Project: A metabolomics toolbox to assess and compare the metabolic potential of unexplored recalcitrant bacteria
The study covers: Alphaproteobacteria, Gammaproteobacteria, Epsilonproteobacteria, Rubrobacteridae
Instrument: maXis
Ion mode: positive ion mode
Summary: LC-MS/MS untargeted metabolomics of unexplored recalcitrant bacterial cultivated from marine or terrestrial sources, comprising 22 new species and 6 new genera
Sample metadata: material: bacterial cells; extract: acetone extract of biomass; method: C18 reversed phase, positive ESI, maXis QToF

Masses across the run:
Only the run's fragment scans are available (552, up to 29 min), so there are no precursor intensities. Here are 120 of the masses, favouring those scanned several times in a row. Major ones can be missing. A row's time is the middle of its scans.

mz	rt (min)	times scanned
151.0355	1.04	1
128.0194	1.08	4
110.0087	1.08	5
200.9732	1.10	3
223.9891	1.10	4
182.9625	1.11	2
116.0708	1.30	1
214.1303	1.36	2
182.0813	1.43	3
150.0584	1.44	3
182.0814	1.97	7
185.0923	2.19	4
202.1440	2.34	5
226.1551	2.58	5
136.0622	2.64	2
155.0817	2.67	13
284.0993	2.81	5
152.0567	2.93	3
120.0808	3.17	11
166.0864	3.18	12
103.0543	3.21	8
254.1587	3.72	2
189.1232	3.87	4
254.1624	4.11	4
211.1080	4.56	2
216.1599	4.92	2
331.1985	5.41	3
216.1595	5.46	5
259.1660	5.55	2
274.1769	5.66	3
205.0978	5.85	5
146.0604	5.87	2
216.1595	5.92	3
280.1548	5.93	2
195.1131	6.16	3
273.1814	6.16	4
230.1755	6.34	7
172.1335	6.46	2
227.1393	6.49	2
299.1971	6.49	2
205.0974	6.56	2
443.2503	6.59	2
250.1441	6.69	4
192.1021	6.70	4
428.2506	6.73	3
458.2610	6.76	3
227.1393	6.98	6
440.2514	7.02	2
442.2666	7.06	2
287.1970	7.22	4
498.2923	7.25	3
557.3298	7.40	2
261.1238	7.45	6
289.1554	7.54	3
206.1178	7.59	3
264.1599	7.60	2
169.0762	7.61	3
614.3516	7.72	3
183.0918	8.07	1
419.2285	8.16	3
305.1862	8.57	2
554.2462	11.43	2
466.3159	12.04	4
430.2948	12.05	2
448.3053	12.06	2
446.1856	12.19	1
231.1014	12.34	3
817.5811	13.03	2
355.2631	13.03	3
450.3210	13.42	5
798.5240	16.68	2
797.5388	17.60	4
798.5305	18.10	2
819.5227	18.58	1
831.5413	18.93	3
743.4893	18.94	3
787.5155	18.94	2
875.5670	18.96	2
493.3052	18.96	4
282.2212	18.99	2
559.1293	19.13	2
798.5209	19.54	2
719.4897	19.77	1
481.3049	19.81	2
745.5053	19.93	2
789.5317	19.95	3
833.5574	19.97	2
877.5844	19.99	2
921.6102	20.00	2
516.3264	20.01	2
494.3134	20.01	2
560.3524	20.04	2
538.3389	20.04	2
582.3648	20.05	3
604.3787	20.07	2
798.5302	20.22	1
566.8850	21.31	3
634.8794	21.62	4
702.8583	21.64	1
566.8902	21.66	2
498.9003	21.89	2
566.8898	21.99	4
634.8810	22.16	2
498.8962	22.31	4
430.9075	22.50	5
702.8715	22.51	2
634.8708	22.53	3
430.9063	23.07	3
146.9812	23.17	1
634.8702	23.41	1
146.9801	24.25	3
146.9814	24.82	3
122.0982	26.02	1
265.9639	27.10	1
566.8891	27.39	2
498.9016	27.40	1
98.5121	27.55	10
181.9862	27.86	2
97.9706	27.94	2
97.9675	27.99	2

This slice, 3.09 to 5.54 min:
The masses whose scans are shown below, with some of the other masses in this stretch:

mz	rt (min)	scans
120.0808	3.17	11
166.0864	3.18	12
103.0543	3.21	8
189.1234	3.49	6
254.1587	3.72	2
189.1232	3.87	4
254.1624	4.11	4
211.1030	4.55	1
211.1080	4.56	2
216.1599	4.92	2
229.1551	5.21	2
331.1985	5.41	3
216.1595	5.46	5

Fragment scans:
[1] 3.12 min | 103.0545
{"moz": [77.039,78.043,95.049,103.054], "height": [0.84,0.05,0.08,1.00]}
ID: The ion is C8H7+. Possibly formed in the source.

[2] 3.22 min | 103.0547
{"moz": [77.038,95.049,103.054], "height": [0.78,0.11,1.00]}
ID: The ion is C8H7+. Possibly formed in the source.

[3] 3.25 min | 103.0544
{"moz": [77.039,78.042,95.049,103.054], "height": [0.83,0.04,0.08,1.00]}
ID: The ion is C8H7+. Possibly formed in the source.

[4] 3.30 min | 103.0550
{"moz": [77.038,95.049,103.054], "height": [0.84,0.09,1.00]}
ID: The ion is C8H7+. Possibly formed in the source.

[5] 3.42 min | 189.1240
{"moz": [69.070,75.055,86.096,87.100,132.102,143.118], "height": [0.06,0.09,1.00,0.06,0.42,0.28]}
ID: Peaks explained: 143.118 C7H15N2O+, 132.102 C6H14NO2+, 86.096 C5H12N+, 75.055 C2H7N2O+, 69.070 C5H9+. Ion C8H17N2O3+, likely [M+H]+ of C8H16N2O3; structure open. Class: Carboxylic acids and derivatives.
Ranked candidates for C8H16N2O3 [M+H]+: 0.16 Gly-Ile, CCC(C)C(NC(=O)CN)C(=O)O; 0.12 Gly-Leu, CC(C)CC(NC(=O)CN)C(=O)O; 0.72 none of these

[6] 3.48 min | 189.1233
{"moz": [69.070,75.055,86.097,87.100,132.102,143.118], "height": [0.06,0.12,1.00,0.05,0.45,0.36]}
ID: Assigned product ions: 132.102 C6H14NO2+, 86.097 C5H12N+. Ion C8H17N2O3+, likely [M+H]+ of C8H16N2O3; structure open. Class: Carboxylic acids and derivatives.
Ranked candidates for C8H16N2O3 [M+H]+: 0.16 Gly-Ile, CCC(C)C(NC(=O)CN)C(=O)O; 0.12 Gly-Leu, CC(C)CC(NC(=O)CN)C(=O)O; 0.72 none of these

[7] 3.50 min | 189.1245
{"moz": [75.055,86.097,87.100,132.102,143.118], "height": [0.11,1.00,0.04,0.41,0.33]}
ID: Fragments: 132.102 C6H14NO2+, 86.097 C5H12N+. Ion C8H17N2O3+, likely [M+H]+ of C8H16N2O3; structure open.
Ranked candidates for C8H16N2O3 [M+H]+: 0.16 Gly-Ile, CCC(C)C(NC(=O)CN)C(=O)O; 0.12 Gly-Leu, CC(C)CC(NC(=O)CN)C(=O)O; 0.72 none of these

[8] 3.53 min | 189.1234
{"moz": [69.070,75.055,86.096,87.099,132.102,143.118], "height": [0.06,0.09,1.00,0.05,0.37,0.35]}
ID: Assigned ions: 132.102 C6H14NO2+, 86.096 C5H12N+. Ion C8H17N2O3+, likely [M+H]+ of C8H16N2O3; structure open. Class: Carboxylic acids and derivatives.
Ranked candidates for C8H16N2O3 [M+H]+: 0.16 Gly-Ile, CCC(C)C(NC(=O)CN)C(=O)O; 0.12 Gly-Leu, CC(C)CC(NC(=O)CN)C(=O)O; 0.72 none of these

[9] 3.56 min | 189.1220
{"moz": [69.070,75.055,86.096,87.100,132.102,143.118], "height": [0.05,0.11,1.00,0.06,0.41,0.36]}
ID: Assigned product ions: 143.118 C7H15N2O+, 132.102 C6H14NO2+, 86.096 C5H12N+. Ion C8H17N2O3+, likely [M+H]+ of C8H16N2O3; structure open. Class: Carboxylic acids and derivatives.
Ranked candidates for C8H16N2O3 [M+H]+: 0.17 Gly-Ile, CCC(C)C(NC(=O)CN)C(=O)O; 0.09 Gly-Leu, CC(C)CC(NC(=O)CN)C(=O)O; 0.74 none of these

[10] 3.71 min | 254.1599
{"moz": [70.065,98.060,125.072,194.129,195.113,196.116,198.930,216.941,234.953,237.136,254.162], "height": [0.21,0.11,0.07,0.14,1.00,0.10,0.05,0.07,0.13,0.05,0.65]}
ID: Fragment formulas: 237.136 C11H17N4O2+, 195.113 C10H15N2O2+, 194.129 C10H16N3O+, 125.072 C6H9N2O+, 98.060 C5H8NO+, 70.065 C4H8N+. Tentatively Verpacamide A, NC(N)=NCCCC1NC(=O)C2CCCN2C1=O or a related isomer (C11H19N5O2, [M+H]+).

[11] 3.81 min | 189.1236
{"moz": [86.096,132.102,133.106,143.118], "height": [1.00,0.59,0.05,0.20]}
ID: Peaks explained: 143.118 C7H15N2O+, 132.102 C6H14NO2+, 86.096 C5H12N+. Ion C8H17N2O3+, likely [M+H]+ of C8H16N2O3; structure open. Class: Carboxylic acids and derivatives.
Ranked candidates for C8H16N2O3 [M+H]+: 0.16 Gly-Ile, CCC(C)C(NC(=O)CN)C(=O)O; 0.12 Gly-Leu, CC(C)CC(NC(=O)CN)C(=O)O; 0.72 none of these

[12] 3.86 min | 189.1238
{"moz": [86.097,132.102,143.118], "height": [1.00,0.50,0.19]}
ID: Fragment formulas: 132.102 C6H14NO2+, 86.097 C5H12N+. Ion C8H17N2O3+, likely [M+H]+ of C8H16N2O3; structure open. Class: Carboxylic acids and derivatives.
Ranked candidates for C8H16N2O3 [M+H]+: 0.16 Gly-Ile, CCC(C)C(NC(=O)CN)C(=O)O; 0.12 Gly-Leu, CC(C)CC(NC(=O)CN)C(=O)O; 0.72 none of these

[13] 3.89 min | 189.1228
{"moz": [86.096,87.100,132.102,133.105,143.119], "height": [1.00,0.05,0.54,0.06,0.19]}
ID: Assigned ions: 143.119 C7H15N2O+, 132.102 C6H14NO2+, 86.096 C5H12N+. Ion C8H17N2O3+, likely [M+H]+ of C8H16N2O3; structure open. Class: Carboxylic acids and derivatives.
Ranked candidates for C8H16N2O3 [M+H]+: 0.15 Gly-Ile, CCC(C)C(NC(=O)CN)C(=O)O; 0.12 Gly-Leu, CC(C)CC(NC(=O)CN)C(=O)O; 0.73 none of these

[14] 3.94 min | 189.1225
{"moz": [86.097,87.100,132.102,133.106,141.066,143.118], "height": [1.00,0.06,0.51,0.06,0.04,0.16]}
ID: Peaks explained: 143.118 C7H15N2O+, 132.102 C6H14NO2+, 86.097 C5H12N+. Ion C8H17N2O3+, likely [M+H]+ of C8H16N2O3; structure open. Class: Carboxylic acids and derivatives.
Ranked candidates for C8H16N2O3 [M+H]+: 0.15 Gly-Ile, CCC(C)C(NC(=O)CN)C(=O)O; 0.12 Gly-Leu, CC(C)CC(NC(=O)CN)C(=O)O; 0.73 none of these

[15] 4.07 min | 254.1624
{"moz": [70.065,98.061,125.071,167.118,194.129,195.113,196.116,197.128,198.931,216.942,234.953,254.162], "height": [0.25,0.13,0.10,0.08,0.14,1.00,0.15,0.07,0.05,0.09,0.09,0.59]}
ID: Assigned ions: 195.113 C10H15N2O2+, 194.129 C10H16N3O+, 98.061 C5H8NO+, 70.065 C4H8N+. Tentatively Verpacamide A, NC(N)=NCCCC1NC(=O)C2CCCN2C1=O or a related isomer (C11H19N5O2, [M+H]+). Class: Carboxylic acids and derivatives.

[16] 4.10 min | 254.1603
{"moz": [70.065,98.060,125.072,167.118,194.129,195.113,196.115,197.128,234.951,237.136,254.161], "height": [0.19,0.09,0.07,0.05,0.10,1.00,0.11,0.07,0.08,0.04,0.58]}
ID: Fragment formulas: 197.128 C10H17N2O2+, 195.113 C10H15N2O2+, 194.129 C10H16N3O+, 125.072 C6H9N2O+, 98.060 C5H8NO+, 70.065 C4H8N+. Tentatively Verpacamide A, NC(N)=NCCCC1NC(=O)C2CCCN2C1=O or a related isomer (C11H19N5O2, [M+H]+). Class: Carboxylic acids and derivatives.

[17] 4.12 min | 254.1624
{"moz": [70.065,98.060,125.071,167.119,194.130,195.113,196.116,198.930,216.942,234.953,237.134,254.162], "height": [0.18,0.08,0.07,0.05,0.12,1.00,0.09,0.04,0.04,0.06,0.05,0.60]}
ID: Assigned ions: 195.113 C10H15N2O2+, 194.130 C10H16N3O+, 167.119 C9H15N2O+, 125.071 C6H9N2O+, 98.060 C5H8NO+, 70.065 C4H8N+. Tentatively Verpacamide A, NC(N)=NCCCC1NC(=O)C2CCCN2C1=O or a related isomer (C11H19N5O2, [M+H]+). Class: Carboxylic acids and derivatives.

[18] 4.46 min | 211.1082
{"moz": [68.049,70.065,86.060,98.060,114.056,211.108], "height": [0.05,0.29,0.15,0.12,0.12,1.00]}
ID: Fragments: 98.060 C5H8NO+, 86.060 C4H8NO+, 70.065 C4H8N+. Tentatively Cyclic-Pro-hyp, O=C1C2CC(O)CN2C(=O)C2CCCN12 or a related isomer (C10H14N2O3, [M+H]+). Class: Carboxylic acids and derivatives.

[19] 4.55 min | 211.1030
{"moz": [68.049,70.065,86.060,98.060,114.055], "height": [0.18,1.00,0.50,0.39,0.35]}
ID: By mass alone: 68.049 C4H6N+. No formula scored well. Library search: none.

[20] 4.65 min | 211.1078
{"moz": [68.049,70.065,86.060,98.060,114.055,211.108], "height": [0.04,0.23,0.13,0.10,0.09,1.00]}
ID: Fragments: 98.060 C5H8NO+, 86.060 C4H8NO+, 70.065 C4H8N+. Tentatively Cyclic-Pro-hyp, O=C1C2CC(O)CN2C(=O)C2CCCN12 or a related isomer (C10H14N2O3, [M+H]+).

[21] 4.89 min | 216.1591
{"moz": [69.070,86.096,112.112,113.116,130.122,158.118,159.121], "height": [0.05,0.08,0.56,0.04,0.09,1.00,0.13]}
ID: Assigned product ions: 158.118 C8H16NO2+, 130.122 C7H16NO+, 112.112 C7H14N+, 86.096 C5H12N+. Ion C11H22NO3+, likely [M+H]+ of C11H21NO3; structure open. Class: Carboxylic acids and derivatives.
Ranked candidates for C11H21NO3 [M+H]+: 0.38 CCC(C)C(NC(C)CC(C)=O)C(=O)O; 0.03 CC(=O)CC(C)NC(CC(C)C)C(=O)O; 0.59 none of these

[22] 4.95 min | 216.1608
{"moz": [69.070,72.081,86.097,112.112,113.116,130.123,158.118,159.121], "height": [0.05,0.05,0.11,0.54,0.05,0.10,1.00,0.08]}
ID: Peaks explained: 158.118 C8H16NO2+, 112.112 C7H14N+, 86.097 C5H12N+. Ion C11H22NO3+, likely [M+H]+ of C11H21NO3; structure open.
Ranked candidates for C11H21NO3 [M+H]+: 0.38 CCC(C)C(NC(C)CC(C)=O)C(=O)O; 0.03 CC(=O)CC(C)NC(CC(C)C)C(=O)O; 0.59 none of these

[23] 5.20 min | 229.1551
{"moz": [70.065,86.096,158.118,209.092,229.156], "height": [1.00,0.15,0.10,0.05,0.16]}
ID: Fragments: 158.118 C8H16NO2+, 86.096 C5H12N+, 70.065 C4H8N+. Ion C11H21N2O3+, likely [M+H]+ of C11H20N2O3; structure open. Class: Carboxylic acids and derivatives.
Ranked candidates for C11H20N2O3 [M+H]+: 0.35 Pro-ile, CCC(C)C(NC(=O)C1CCCN1)C(=O)O; 0.65 none of these

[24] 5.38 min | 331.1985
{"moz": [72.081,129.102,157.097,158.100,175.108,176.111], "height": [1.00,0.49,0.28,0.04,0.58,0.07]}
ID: Assigned ions: 175.108 C7H15N2O3+, 157.097 C7H13N2O2+, 129.102 C6H13N2O+, 72.081 C4H10N+. Ion C14H27N4O5+, likely [M+H]+ of C14H26N4O5; structure open.

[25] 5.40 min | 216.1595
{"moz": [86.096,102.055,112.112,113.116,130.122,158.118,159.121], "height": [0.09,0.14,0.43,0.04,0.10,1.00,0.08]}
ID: Fragments: 158.118 C8H16NO2+, 112.112 C7H14N+, 102.055 C4H8NO2+. Ion C11H22NO3+, likely [M+H]+ of C11H21NO3; structure open. Class: Carboxylic acids and derivatives.
Ranked candidates for C11H21NO3 [M+H]+: 0.38 CCC(C)C(NC(C)CC(C)=O)C(=O)O; 0.03 CC(=O)CC(C)NC(CC(C)C)C(=O)O; 0.59 none of these

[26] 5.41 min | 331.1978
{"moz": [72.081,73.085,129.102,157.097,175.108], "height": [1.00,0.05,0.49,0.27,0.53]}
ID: Peaks explained: 175.108 C7H15N2O3+, 129.102 C6H13N2O+, 72.081 C4H10N+. Ion C14H27N4O5+, likely [M+H]+ of C14H26N4O5; structure open.

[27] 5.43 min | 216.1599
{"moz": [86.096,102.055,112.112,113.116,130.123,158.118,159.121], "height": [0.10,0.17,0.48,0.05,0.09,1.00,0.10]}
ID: Fragments: 158.118 C8H16NO2+, 112.112 C7H14N+. Ion C11H22NO3+, likely [M+H]+ of C11H21NO3; structure open. Class: Carboxylic acids and derivatives.
Ranked candidates for C11H21NO3 [M+H]+: 0.38 CCC(C)C(NC(C)CC(C)=O)C(=O)O; 0.03 CC(=O)CC(C)NC(CC(C)C)C(=O)O; 0.59 none of these

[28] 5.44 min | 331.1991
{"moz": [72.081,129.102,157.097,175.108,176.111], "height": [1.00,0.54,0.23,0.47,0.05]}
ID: Fragment formulas: 175.108 C7H15N2O3+, 157.097 C7H13N2O2+, 129.102 C6H13N2O+, 72.081 C4H10N+. Ion C14H27N4O5+, likely [M+H]+ of C14H26N4O5; structure open.

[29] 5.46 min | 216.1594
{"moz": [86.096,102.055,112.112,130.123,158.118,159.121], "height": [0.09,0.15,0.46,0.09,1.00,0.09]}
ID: Assigned ions: 158.118 C8H16NO2+, 112.112 C7H14N+. Ion C11H22NO3+, likely [M+H]+ of C11H21NO3; structure open. Class: Carboxylic acids and derivatives.
Ranked candidates for C11H21NO3 [M+H]+: 0.38 CCC(C)C(NC(C)CC(C)=O)C(=O)O; 0.03 CC(=O)CC(C)NC(CC(C)C)C(=O)O; 0.59 none of these

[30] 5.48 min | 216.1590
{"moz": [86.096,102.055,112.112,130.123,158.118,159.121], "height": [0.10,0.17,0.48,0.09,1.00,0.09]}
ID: Peaks explained: 158.118 C8H16NO2+, 112.112 C7H14N+. Ion C11H22NO3+, likely [M+H]+ of C11H21NO3; structure open. Class: Carboxylic acids and derivatives.
Ranked candidates for C11H21NO3 [M+H]+: 0.38 CCC(C)C(NC(C)CC(C)=O)C(=O)O; 0.03 CC(=O)CC(C)NC(CC(C)C)C(=O)O; 0.59 none of these

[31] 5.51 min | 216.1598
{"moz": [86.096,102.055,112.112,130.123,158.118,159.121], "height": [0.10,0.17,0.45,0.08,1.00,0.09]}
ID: Fragment formulas: 158.118 C8H16NO2+, 112.112 C7H14N+, 102.055 C4H8NO2+, 86.096 C5H12N+. Ion C11H22NO3+, likely [M+H]+ of C11H21NO3; structure open. Class: Carboxylic acids and derivatives.
Ranked candidates for C11H21NO3 [M+H]+: 0.38 CCC(C)C(NC(C)CC(C)=O)C(=O)O; 0.03 CC(=O)CC(C)NC(CC(C)C)C(=O)O; 0.59 none of these

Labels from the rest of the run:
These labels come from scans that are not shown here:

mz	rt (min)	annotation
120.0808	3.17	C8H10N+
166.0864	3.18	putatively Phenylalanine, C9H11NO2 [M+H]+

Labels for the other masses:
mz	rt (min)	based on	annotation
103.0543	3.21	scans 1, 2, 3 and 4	C8H7+
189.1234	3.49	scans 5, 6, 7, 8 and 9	probably C8H16N2O3 [M+H]+
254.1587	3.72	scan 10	tentatively Verpacamide A or an isomer, C11H19N5O2 [M+H]+
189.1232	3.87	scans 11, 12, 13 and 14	probably C8H16N2O3 [M+H]+
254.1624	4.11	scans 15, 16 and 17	tentatively Verpacamide A or an isomer, C11H19N5O2 [M+H]+
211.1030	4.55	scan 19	unassigned
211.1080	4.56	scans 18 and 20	tentatively Cyclic-Pro-hyp or an isomer, C10H14N2O3 [M+H]+
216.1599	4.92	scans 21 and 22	probably C11H21NO3 [M+H]+
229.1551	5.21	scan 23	probably C11H20N2O3 [M+H]+
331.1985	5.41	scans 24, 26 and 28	probably C14H26N4O5 [M+H]+
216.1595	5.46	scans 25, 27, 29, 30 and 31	probably C11H21NO3 [M+H]+